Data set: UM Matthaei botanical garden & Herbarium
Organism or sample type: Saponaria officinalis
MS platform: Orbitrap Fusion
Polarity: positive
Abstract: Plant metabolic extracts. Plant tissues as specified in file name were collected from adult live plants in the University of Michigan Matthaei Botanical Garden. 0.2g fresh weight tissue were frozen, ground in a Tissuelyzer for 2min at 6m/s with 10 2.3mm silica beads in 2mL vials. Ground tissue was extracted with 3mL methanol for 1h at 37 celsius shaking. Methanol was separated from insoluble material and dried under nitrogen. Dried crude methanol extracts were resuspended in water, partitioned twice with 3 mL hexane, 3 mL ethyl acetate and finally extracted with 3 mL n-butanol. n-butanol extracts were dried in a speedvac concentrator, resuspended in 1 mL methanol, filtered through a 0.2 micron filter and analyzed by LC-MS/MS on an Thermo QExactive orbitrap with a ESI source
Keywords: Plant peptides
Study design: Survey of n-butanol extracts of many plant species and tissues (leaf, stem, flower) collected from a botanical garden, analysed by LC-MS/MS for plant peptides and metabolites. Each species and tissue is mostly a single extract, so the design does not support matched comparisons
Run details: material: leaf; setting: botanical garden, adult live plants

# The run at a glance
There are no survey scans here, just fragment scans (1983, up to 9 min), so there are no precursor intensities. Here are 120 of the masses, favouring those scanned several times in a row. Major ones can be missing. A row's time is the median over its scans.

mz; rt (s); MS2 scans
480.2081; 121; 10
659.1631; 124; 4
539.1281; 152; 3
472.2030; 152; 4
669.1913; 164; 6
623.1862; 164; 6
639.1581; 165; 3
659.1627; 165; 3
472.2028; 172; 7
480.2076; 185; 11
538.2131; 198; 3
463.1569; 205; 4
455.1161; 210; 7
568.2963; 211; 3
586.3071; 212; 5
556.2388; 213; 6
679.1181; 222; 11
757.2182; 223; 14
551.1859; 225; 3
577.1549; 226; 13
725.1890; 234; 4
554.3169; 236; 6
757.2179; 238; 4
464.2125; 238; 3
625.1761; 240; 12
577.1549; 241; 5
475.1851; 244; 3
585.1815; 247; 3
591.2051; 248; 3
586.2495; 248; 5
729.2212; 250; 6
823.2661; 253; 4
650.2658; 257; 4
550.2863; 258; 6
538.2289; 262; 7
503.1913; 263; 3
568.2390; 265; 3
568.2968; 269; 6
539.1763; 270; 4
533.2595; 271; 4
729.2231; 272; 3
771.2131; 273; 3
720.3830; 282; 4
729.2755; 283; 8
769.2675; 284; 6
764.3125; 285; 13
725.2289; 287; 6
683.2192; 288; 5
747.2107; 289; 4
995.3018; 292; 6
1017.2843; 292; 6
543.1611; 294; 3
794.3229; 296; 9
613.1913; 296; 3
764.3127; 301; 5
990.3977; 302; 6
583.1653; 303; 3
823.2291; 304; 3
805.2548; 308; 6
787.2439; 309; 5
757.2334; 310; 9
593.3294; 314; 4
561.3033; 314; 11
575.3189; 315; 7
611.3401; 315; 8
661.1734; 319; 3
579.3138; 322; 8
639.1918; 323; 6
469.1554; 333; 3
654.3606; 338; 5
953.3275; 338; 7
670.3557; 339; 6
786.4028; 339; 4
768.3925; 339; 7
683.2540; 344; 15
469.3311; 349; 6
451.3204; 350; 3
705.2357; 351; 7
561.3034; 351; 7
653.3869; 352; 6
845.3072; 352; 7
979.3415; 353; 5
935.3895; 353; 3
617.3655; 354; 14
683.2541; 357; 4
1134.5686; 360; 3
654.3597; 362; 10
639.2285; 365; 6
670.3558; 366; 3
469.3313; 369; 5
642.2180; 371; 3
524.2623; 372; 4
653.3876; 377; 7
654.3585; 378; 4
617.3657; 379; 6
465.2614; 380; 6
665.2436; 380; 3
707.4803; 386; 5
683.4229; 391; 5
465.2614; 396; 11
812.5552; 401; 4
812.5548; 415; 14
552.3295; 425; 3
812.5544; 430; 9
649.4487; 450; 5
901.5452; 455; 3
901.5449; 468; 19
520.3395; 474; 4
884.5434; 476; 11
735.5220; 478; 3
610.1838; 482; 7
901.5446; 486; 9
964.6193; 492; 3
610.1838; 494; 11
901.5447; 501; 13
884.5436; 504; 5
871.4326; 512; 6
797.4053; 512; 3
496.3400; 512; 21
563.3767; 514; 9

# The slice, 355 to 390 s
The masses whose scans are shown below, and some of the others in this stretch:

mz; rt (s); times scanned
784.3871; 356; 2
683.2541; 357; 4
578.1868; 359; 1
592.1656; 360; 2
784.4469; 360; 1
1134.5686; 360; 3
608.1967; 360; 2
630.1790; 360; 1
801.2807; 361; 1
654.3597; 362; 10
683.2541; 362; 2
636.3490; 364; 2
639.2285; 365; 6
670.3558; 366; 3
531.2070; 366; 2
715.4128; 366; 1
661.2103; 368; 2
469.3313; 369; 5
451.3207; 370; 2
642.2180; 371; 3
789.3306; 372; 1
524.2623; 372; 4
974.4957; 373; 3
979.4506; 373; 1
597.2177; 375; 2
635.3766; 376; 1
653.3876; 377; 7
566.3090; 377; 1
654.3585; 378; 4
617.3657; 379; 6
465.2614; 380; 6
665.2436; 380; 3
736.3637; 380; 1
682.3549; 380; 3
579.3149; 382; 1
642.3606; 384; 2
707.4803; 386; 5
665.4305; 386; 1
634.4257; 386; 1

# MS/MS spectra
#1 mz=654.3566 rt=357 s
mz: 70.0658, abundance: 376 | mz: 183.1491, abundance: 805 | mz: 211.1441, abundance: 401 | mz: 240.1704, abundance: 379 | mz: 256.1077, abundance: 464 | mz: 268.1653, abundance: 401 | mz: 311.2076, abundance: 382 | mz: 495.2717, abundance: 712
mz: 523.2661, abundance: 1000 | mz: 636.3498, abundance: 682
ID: Unassigned.

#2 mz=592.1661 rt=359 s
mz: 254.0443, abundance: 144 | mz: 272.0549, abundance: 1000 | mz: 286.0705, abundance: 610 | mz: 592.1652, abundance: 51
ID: Assigned product ions: 286.0705 C15H12NO5+, 272.0549 C14H10NO5+, 254.0443 C14H8NO4+. Ion formula C27H30NO14+; adduct and structure open. Estimated probability 0.95.

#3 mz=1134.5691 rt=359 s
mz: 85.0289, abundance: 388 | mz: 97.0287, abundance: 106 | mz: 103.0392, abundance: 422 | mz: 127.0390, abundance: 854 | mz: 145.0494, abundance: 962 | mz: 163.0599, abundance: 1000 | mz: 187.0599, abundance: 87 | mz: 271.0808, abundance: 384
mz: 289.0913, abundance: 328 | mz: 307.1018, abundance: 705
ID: Fragment formulas: 163.0599 C6H11O5+, 145.0494 C6H9O4+. [M+NH4]+ of C54H84O24; a weak lead is CC1(C)CCC2(C(=O)OC3OC(COC4OC(CO)C(O)C(O)C4O)C(O)C(OC4OC(COC(=O)CC(C)(O)CC(=O)O)C(O)C(O)C4O)C3O)CCC3(C)C(=CCC4C5(C)CCC(O)C(C)(C(=O)O)C5CCC43C)C2C1 or something close to it. Estimated probability 0.52.
Ranked candidates for C54H84O24 [M+NH4]+:
CC1(C)CCC2(C(=O)OC3OC(COC4OC(CO)C(O)C(O)C4O)C(O)C(OC4OC(COC(=O)CC(C)(O)CC(=O)O)C(O)C(O)C4O)C3O)CCC3(C)C(=CCC4C5(C)CCC(O)C(C)(C(=O)O)C5CCC43C)C2C1, p=17%
CC1(C)CCC2(C(=O)OC3OC(COC4OC(COC(=O)CC(C)(O)CC(=O)O)C(O)C(O)C4O)C(O)C(OC4OC(CO)C(O)C(O)C4O)C3O)CCC3(C)C(=CCC4C5(C)CCC(O)C(C)(C(=O)O)C5CCC43C)C2C1, p=6%
CC1(C)CCC2(C(=O)OC3OC(COC4OC(COC(=O)CC(C)(O)CC(=O)O)C(O)C(O)C4O)C(O)C(O)C3O)CCC3(C)C(=CCC4C5(C)CCC(OC6OC(CO)C(O)C(O)C6O)C(C)(C(=O)O)C5CCC43C)C2C1, p=4%
other, p=73%

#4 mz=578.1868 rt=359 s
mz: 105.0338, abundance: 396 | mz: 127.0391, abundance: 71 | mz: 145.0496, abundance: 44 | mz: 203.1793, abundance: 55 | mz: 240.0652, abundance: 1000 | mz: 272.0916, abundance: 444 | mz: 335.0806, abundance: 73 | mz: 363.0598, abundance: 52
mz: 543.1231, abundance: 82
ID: Ion formula C27H32NO13+; adduct and structure open. Estimated probability 0.97.

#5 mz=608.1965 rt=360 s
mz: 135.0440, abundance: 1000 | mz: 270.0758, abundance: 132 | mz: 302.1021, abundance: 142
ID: Peaks explained: 302.1021 C16H16NO5+, 135.0440 C8H7O2+. Tentative composition C28H34NO14+. Estimated probability 0.89.

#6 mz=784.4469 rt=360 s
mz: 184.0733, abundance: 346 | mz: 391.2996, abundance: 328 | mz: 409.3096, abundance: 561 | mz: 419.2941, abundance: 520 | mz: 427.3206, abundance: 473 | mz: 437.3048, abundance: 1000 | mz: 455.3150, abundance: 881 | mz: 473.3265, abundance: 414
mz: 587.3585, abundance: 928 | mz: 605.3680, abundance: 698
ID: Not annotated.

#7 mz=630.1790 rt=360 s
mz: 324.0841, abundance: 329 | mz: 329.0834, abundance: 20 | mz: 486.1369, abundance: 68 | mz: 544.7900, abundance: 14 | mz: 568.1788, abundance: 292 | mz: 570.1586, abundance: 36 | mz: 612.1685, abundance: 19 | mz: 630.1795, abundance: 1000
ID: Tentative composition C28H33NNaO14+. Another ion of the same compound would help confirm this. Estimated probability 0.87.

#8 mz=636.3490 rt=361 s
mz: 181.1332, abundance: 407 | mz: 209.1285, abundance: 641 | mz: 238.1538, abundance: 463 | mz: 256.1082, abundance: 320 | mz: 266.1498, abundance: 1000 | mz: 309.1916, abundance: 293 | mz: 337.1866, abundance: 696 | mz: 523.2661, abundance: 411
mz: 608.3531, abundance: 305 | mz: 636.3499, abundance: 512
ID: Tentative composition C33H46N7O6+. Another ion of the same compound would help confirm this. Estimated probability 0.88.

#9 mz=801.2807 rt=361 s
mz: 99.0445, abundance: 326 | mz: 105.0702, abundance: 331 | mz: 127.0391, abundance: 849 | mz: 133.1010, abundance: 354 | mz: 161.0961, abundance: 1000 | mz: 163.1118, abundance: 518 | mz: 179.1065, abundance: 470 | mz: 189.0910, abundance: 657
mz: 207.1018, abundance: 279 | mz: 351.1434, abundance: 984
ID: Low-mass fragments fit 163.1118 C11H15O+, 133.1010 C10H13+, 105.0702 C8H9+, 99.0445 C5H7O2+.

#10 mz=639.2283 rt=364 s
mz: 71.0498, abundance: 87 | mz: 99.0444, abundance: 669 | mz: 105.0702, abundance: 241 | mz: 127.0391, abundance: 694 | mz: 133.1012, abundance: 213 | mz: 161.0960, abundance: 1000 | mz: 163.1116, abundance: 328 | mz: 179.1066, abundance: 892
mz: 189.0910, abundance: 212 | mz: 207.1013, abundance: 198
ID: Assigned ions: 179.1066 C11H15O2+, 161.0960 C11H13O+. Tentative composition C30H39O15+. Estimated probability 0.51.

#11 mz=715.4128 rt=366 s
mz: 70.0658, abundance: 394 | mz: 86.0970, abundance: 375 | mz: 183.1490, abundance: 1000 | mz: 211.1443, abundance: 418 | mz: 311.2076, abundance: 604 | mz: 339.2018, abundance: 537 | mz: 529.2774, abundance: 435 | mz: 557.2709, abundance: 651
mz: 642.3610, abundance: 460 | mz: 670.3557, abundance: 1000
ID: Precursor loses C2H7N to 670.3557. Low-mass fragments fit 86.0970 C5H12N+. Commonly read as 86.0970 (leucine or isoleucine immonium), though other structures fit.

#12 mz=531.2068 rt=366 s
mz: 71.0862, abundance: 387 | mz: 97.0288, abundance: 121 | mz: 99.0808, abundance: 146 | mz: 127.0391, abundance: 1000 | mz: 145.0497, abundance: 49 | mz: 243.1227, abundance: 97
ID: Ion formula C24H35O13+; adduct and structure open. Estimated probability 0.96.

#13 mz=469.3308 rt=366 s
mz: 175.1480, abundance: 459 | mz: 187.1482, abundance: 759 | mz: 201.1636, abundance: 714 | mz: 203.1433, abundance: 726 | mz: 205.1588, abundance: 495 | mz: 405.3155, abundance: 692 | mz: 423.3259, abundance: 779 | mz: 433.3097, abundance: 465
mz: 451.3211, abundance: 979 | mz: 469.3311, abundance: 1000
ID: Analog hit: Asiatic Acid | CC1CCC2(C(=O)O)CCC3(C)C(=CCC4C5(C)CC(O)C(O)C(C)(CO)C5CCC43C)C2C1C | [M+H-H2O]+ | delta -2.0157 | -H2. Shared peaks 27, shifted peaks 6. Ion formula C30H45O4+. The formula is firmer than the structure.

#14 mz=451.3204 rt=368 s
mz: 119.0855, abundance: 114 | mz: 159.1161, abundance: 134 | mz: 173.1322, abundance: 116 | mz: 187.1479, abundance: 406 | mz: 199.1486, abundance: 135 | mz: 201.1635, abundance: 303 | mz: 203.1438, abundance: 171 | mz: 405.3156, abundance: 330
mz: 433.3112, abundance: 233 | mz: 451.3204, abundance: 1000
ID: Peaks explained: 433.3112 C30H41O2+, 405.3156 C29H41O+, 201.1635 C15H21+, 187.1479 C14H19+. Ion formula C30H43O3+; adduct and structure open. Estimated probability 1.00. Likely class: Prenol lipids.

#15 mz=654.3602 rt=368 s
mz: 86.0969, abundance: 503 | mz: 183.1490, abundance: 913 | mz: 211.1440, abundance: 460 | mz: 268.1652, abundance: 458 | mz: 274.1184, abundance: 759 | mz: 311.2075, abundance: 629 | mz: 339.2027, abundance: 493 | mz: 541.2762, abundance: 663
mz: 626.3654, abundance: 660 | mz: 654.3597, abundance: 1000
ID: Assigned product ions: 626.3654 C32H48N7O6+, 541.2762 C27H37N6O6+, 274.1184 C14H16N3O3+, 183.1490 C10H19N2O+. C33H48N7O7+; most likely C33H47N7O7 as [M+H]+. No structure assigned. Estimated probability 0.94. Likely class: Carboxylic acids and derivatives.

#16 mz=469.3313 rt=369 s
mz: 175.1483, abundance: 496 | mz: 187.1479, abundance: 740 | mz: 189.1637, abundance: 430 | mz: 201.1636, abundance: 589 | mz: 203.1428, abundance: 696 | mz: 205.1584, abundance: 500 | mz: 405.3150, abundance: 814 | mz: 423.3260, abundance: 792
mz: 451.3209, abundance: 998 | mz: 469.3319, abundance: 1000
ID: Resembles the [M+H-H2O]+ spectrum of Asiatic Acid (CC1CCC2(C(=O)O)CCC3(C)C(=CCC4C5(C)CC(O)C(O)C(C)(CO)C5CCC43C)C2C1C, m/z 471.3469); the precursor differs by -H2. (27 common, 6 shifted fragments) Ion formula C30H45O4+. Treat the relationship as a lead only.

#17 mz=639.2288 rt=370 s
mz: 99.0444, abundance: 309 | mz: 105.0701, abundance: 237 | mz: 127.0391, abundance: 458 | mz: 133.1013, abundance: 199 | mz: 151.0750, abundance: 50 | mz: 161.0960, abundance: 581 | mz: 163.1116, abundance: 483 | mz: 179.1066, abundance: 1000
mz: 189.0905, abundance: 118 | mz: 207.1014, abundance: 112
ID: Fragments: 179.1066 C11H15O2+, 163.1116 C11H15O+, 161.0960 C11H13O+. Tentative composition C30H39O15+. Estimated probability 0.51.

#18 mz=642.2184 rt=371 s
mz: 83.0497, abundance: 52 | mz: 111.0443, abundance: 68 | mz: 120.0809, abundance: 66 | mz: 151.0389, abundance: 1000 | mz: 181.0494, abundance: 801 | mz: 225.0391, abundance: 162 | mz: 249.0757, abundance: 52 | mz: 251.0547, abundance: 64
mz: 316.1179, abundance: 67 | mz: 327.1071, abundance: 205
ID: Candidate ion formulas, none certain: C32H36NO13+ 0.58. Assuming C32H36NO13+: assigned product ions: 327.1071 C15H19O8+, 181.0494 C9H9O4+, 151.0389 C8H7O3+.

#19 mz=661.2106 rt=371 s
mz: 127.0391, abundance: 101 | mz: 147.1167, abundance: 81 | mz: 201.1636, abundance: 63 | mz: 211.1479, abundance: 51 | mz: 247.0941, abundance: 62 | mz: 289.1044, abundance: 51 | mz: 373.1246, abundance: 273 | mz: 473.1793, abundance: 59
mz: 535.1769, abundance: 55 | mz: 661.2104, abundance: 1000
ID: Peaks explained: 535.1769 C24H32NaO12+, 289.1044 C14H18NaO5+, 247.0941 C12H16NaO4+, 211.1479 C16H19+, 201.1636 C15H21+, 147.1167 C11H15+. Tentative composition C30H38NaO15+. Estimated probability 0.79.

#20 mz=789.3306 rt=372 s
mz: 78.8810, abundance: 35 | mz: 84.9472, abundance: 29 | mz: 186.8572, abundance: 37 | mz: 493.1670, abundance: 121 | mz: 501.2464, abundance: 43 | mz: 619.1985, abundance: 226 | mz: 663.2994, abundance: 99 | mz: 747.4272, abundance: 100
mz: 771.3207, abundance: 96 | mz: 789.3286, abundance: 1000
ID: Fragments: 771.3207 C38H52NaO15+, 619.1985 C28H36NaO14+, 501.2464 C26H38NaO8+, 493.1670 C22H30NaO11+. Tentative composition C38H54NaO16+. Estimated probability 0.66.

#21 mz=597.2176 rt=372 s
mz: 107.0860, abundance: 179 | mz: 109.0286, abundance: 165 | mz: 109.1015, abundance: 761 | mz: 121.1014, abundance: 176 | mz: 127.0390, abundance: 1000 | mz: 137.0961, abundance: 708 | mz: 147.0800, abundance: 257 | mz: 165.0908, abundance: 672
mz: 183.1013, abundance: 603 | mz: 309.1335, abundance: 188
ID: Ion formula C28H37O14+; adduct and structure open. Estimated probability 0.97.

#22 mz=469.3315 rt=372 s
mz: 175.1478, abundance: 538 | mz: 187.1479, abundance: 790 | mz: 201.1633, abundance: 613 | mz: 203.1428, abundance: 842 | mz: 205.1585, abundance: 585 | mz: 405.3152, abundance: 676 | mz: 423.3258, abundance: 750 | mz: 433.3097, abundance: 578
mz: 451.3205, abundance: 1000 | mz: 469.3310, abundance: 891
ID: Fragments: 451.3205 C30H43O3+, 203.1428 C14H19O+, 187.1479 C14H19+. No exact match. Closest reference: Asiatic Acid, CC1CCC2(C(=O)O)CCC3(C)C(=CCC4C5(C)CC(O)C(O)C(C)(CO)C5CCC43C)C2C1C ([M+H-H2O]+ 471.3469), shifted by -2.0157 (-H2). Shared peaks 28, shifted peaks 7. Ion formula C30H45O4+. The scaffold is a hypothesis.

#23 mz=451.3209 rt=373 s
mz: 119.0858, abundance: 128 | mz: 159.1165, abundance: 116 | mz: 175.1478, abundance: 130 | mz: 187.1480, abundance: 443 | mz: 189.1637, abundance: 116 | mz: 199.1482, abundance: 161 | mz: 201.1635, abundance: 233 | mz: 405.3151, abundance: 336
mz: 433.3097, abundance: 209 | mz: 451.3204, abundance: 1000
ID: Assigned ions: 433.3097 C30H41O2+, 405.3151 C29H41O+, 201.1635 C15H21+, 187.1480 C14H19+. Level 3: C30H42O3 | [M+H]+ | Dysolenticin B or isomer | CC(C)=CC1C=C(C2CCC3(C)C4=CCC5C(C)(C)C(=O)CCC5(C)C4CCC23C)C(=O)O1

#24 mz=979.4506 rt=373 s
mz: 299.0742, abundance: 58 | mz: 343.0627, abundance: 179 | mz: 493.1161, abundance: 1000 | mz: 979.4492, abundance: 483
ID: C47H72NaO20+; most likely C47H72O20 as [M+Na]+. No structure assigned. Estimated probability 0.96. Likely class: Prenol lipids.
Ranked candidates for C47H72O20 [M+Na]+:
CC1(C)CCC2(C(=O)O)C(O)CC3(C)C(=CCC4C5(C)CCC(OC6OC(C(=O)O)C(O)C(OC7OCC(O)C(O)C7O)C6OC6OC(CO)C(O)C(O)C6O)C(C)(C=O)C5CCC43C)C2C1, p=48%
CC1CC(OC2OC(C(=O)O)C(O)C(OC3OCC(O)C(O)C3O)C2OC2OC(CO)C(O)C(O)C2O)C(C=O)C2CCC3(C)C(CC=C4C5CC(C)(C)CCC5(C(=O)O)C(O)CC43C)C12C, p=7%
CC1(C)CCC2(C(=O)O)C(O)CC3(C)C(=CCC4C5(C)CCC(OC6OC(OC=O)C(O)C(OC7OCC(O)C(O)C7O)C6OC6OC(CO)C(O)C(O)C6O)C(C)(C=O)C5CCC43C)C2C1, p=5%
other, p=40%

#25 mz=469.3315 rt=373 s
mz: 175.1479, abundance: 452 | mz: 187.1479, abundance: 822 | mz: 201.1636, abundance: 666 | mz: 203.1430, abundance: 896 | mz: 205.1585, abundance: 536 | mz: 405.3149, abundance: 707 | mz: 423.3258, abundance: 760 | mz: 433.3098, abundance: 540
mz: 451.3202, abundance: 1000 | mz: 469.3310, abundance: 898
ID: Fragments: 451.3202 C30H43O3+, 405.3149 C29H41O+, 203.1430 C14H19O+, 187.1479 C14H19+. Level 3: related to the [M+H]+ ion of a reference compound, C=C(C)C1CCC2(C(=O)O)CCC3(C)C(CCC4C5(C)CCC(=O)C(C)(C)C5C(O)CC43C)C12, with -H2 (-2.0157 Da). (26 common, 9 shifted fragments) Formula C30H44O4, [M+H]+. The formula is firmer than the structure.

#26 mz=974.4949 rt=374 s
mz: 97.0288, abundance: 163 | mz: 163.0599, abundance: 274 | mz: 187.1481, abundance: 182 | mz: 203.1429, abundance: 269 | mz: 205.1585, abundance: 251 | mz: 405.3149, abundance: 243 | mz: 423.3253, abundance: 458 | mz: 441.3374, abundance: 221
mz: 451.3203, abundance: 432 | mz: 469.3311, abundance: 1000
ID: Comes out with scan 24, and together they fit one molecule, C47H72O20, as [M+Na]+ there and [M+NH4]+ here. The ion is then C47H76NO20+.
Ranked candidates for C47H72O20 [M+NH4]+:
CC1(C)CCC2(C(=O)O)C(O)CC3(C)C(=CCC4C5(C)CCC(OC6OC(C(=O)O)C(O)C(OC7OCC(O)C(O)C7O)C6OC6OC(CO)C(O)C(O)C6O)C(C)(C=O)C5CCC43C)C2C1, p=7%
Celosin H, CC1(C)CCC2(C(=O)OC3OC(CO)C(O)C(O)C3O)CCC3(C)C(=CCC4C5(C)CC(O)C(OC6OC(C(=O)O)C(O)C(OC7OCC(O)C(O)C7O)C6O)C(C)(C=O)C5CCC43C)C2C1, p=6%
other, p=87%

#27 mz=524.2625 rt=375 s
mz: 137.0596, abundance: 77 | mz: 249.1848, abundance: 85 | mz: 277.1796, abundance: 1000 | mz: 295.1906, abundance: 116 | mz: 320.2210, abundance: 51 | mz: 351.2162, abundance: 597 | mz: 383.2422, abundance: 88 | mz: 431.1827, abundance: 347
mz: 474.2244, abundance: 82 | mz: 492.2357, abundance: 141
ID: Candidate ion formulas, none certain: C23H43NO10P+ 0.19. Precursor loses CH4O to 492.2357.

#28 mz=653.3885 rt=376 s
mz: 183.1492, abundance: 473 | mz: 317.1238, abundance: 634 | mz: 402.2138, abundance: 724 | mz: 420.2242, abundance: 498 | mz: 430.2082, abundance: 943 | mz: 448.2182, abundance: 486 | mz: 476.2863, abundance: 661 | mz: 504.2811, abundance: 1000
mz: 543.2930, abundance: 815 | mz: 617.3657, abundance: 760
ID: Fragments: 504.2811 C25H38N5O6+, 430.2082 C20H32NO9+. Tentative composition C31H53N6O9+. Estimated probability 0.53.

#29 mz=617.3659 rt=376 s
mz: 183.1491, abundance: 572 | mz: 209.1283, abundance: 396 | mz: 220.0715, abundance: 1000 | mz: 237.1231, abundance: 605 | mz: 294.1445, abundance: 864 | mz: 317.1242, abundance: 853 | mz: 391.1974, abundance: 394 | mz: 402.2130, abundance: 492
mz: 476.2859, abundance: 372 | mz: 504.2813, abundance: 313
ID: Peaks explained: 402.2130 C20H28N5O4+, 317.1242 C15H17N4O4+, 294.1445 C14H20N3O4+, 237.1231 C12H17N2O3+, 220.0715 C10H10N3O3+, 183.1491 C10H19N2O+. C31H49N6O7+; most likely C31H48N6O7 as [M+H]+. No structure assigned. Estimated probability 0.88. Likely class: Carboxylic acids and derivatives.

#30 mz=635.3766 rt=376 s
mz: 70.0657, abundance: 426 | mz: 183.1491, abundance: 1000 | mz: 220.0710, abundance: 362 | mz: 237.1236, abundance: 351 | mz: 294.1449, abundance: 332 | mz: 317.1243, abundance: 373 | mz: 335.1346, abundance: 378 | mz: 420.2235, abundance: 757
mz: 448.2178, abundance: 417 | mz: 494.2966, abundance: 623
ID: Tentative composition C31H51N6O8+. Estimated probability 0.57.

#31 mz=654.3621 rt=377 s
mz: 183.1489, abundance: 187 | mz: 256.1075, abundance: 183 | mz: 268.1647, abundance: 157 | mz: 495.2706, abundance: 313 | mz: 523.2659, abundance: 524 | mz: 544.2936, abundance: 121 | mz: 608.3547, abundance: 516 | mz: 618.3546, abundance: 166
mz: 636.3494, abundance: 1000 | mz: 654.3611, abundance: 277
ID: Fragments: 636.3494 C33H46N7O6+, 523.2659 C27H35N6O5+. C33H48N7O7+; most likely C33H47N7O7 as [M+H]+. No structure assigned. Estimated probability 0.91. Likely class: Carboxylic acids and derivatives.

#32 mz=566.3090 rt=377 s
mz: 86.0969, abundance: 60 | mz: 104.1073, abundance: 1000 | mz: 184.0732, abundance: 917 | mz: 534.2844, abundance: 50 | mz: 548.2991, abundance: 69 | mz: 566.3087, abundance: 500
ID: Fragment formulas: 548.2991 C26H47NO9P+, 184.0732 C5H15NO4P+, 104.1073 C5H14NO+. Tentative composition C26H49NO10P+. Estimated probability 0.63.

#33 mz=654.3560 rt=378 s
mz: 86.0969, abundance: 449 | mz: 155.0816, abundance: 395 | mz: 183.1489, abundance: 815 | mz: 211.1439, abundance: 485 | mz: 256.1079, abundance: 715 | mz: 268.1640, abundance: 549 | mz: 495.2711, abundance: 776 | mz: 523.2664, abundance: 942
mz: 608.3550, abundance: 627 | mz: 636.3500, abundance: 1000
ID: Low-mass fragments fit 155.0816 C7H11N2O2+, 86.0969 C5H12N+. Commonly read as 86.0969 (leucine or isoleucine immonium), though other structures fit.

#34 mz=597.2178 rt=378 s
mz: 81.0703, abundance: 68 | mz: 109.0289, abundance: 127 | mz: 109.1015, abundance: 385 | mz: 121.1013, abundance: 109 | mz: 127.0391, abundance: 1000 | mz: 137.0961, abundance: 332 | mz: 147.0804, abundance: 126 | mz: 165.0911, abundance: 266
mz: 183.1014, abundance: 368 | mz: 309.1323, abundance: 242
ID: Assigned product ions: 183.1014 C10H15O3+, 137.0961 C9H13O+, 109.1015 C8H13+. Ion formula C28H37O14+; adduct and structure open. Estimated probability 0.97.

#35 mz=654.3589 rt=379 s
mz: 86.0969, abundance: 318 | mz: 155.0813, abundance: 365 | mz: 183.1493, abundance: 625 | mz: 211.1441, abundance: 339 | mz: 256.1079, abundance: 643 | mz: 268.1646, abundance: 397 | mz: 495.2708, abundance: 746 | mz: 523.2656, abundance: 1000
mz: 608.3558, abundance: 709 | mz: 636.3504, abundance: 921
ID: Peaks explained: 636.3504 C33H46N7O6+, 608.3558 C32H46N7O5+, 523.2656 C27H35N6O5+, 495.2708 C26H35N6O4+. C33H48N7O7+; most likely C33H47N7O7 as [M+H]+. No structure assigned. Estimated probability 0.94. Likely class: Carboxylic acids and derivatives.

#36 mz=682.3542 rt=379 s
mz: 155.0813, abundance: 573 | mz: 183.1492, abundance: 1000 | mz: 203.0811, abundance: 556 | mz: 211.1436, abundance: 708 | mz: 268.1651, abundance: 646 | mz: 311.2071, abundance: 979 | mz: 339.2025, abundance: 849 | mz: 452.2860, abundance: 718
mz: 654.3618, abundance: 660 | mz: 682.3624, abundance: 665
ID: Candidate ion formulas, none certain: C33H52N3O12+ 0.40. Low-mass fragments fit 155.0813 C7H11N2O2+.

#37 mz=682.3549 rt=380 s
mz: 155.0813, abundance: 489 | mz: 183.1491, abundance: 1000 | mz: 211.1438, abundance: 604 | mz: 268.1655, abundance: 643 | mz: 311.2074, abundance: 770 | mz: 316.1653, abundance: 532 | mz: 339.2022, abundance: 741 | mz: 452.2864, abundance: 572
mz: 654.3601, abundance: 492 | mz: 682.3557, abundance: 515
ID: Fragments: 268.1655 C13H22N3O3+, 183.1491 C10H19N2O+. C34H48N7O8+; most likely C34H47N7O8 as [M+H]+. No structure assigned. Estimated probability 0.95. Likely class: Carboxylic acids and derivatives.

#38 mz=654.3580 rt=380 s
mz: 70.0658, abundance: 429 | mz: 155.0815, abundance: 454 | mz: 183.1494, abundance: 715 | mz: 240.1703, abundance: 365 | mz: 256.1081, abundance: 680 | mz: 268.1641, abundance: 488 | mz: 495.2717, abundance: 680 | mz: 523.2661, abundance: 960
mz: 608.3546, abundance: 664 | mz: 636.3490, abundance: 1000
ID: Fragments: 636.3490 C33H46N7O6+, 608.3546 C32H46N7O5+, 523.2661 C27H35N6O5+, 495.2717 C26H35N6O4+, 256.1081 C14H14N3O2+, 183.1494 C10H19N2O+. C33H48N7O7+; most likely C33H47N7O7 as [M+H]+. No structure assigned. Estimated probability 0.93. Likely class: Carboxylic acids and derivatives.

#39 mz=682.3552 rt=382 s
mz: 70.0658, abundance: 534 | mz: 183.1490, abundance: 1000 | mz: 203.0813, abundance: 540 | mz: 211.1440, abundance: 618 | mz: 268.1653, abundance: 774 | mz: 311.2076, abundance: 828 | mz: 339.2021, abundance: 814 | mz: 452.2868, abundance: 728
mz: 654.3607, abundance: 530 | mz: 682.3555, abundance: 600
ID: C34H48N7O8+; most likely C34H47N7O8 as [M+H]+. No structure assigned. Estimated probability 0.95. Likely class: Carboxylic acids and derivatives.

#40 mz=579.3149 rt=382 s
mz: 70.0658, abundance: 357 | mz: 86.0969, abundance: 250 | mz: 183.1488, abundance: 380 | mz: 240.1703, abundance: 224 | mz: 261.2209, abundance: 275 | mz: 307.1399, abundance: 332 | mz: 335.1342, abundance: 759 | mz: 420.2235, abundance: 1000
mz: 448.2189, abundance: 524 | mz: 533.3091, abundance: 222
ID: Fragment formulas: 448.2189 C21H30N5O6+, 420.2235 C20H30N5O5+, 335.1342 C15H19N4O5+, 307.1399 C14H19N4O4+, 183.1488 C10H19N2O+, 70.0658 C4H8N+. C27H43N6O8+; most likely C27H42N6O8 as [M+H]+. No structure assigned. Estimated probability 0.86.

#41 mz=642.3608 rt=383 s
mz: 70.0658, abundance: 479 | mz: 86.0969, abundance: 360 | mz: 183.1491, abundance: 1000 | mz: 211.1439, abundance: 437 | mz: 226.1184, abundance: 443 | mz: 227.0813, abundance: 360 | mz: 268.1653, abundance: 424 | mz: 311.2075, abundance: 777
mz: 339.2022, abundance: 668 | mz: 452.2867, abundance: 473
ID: Assigned product ions: 339.2022 C16H27N4O4+, 183.1491 C10H19N2O+, 70.0658 C4H8N+. C32H48N7O7+; most likely C32H47N7O7 as [M+H]+. No structure assigned. Estimated probability 1.00. Likely class: Carboxylic acids and derivatives.

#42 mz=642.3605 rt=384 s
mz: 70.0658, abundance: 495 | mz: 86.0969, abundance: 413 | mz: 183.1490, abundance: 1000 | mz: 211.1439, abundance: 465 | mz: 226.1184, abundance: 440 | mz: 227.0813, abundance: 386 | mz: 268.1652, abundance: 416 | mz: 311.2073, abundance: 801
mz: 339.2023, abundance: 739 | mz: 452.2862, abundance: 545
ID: C32H48N7O7+; most likely C32H47N7O7 as [M+H]+. No structure assigned. Estimated probability 1.00. Likely class: Carboxylic acids and derivatives.

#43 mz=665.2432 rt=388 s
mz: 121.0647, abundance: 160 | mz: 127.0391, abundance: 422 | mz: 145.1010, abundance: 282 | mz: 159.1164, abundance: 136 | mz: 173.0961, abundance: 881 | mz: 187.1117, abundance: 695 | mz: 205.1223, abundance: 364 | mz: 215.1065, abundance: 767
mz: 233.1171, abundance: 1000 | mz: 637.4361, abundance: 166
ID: Tentative composition C30H42NaO15+. This scan alone may not settle the call. Estimated probability 0.53.

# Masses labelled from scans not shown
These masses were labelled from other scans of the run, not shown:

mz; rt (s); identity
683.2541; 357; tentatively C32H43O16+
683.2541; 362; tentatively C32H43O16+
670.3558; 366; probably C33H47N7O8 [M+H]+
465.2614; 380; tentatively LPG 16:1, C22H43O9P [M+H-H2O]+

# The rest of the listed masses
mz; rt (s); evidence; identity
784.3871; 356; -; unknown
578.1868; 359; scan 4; C27H32NO13+
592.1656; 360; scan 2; C27H30NO14+
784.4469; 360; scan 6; unknown
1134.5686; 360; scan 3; tentatively CC1(C)CCC2(C(=O)OC3OC(COC4OC(CO)C(O)C(O)C4O)C(O)C(OC4OC(COC(=O)CC(C)(O)CC(=O)O)C(O)C(O)C4O)C3O)CCC3(C)C(=CCC4C5(C)CCC(O)C(C)(C(=O)O)C5CCC43C)C2C1 or an isomer, C54H84O24 [M+NH4]+
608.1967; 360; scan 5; tentatively C28H34NO14+
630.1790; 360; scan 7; tentatively C28H33NNaO14+
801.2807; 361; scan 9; unknown
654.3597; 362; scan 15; probably C33H47N7O7 [M+H]+
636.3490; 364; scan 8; tentatively C33H46N7O6+
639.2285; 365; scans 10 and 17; tentatively C30H39O15+
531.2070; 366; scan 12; C24H35O13+
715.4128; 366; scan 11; unknown
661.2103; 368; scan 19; tentatively C30H38NaO15+
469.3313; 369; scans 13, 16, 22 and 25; probably C30H44O4 [M+H]+
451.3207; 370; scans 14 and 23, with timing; tentatively Dysolenticin B or an isomer, C30H42O3 [M+H]+, though it may just be [M+H-H2O]+ of the molecule that gives 469.3313 (C30H44O4)
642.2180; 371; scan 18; unknown
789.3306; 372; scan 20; tentatively C38H54NaO16+
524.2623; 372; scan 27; unknown
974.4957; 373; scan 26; probably C47H72O20 [M+NH4]+
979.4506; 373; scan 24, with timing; probably [M+Na]+ of the molecule that gives 974.4957 (C47H72O20)
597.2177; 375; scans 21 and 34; C28H37O14+
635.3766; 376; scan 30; tentatively C31H51N6O8+
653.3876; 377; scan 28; tentatively C31H53N6O9+
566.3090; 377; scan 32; tentatively C26H49NO10P+
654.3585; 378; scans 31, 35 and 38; probably C33H47N7O7 [M+H]+
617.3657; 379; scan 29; probably C31H48N6O7 [M+H]+
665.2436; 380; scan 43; tentatively C30H42NaO15+
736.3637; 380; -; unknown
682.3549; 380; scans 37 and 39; probably C34H47N7O8 [M+H]+
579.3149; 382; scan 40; probably C27H42N6O8 [M+H]+
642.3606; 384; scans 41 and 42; probably C32H47N7O7 [M+H]+
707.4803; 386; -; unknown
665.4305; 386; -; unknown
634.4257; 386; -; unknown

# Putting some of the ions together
- At 373 s, 2 masses probably come from one molecule, C47H72O20: 974.4957 [M+NH4]+ and 979.4506 [M+Na]+.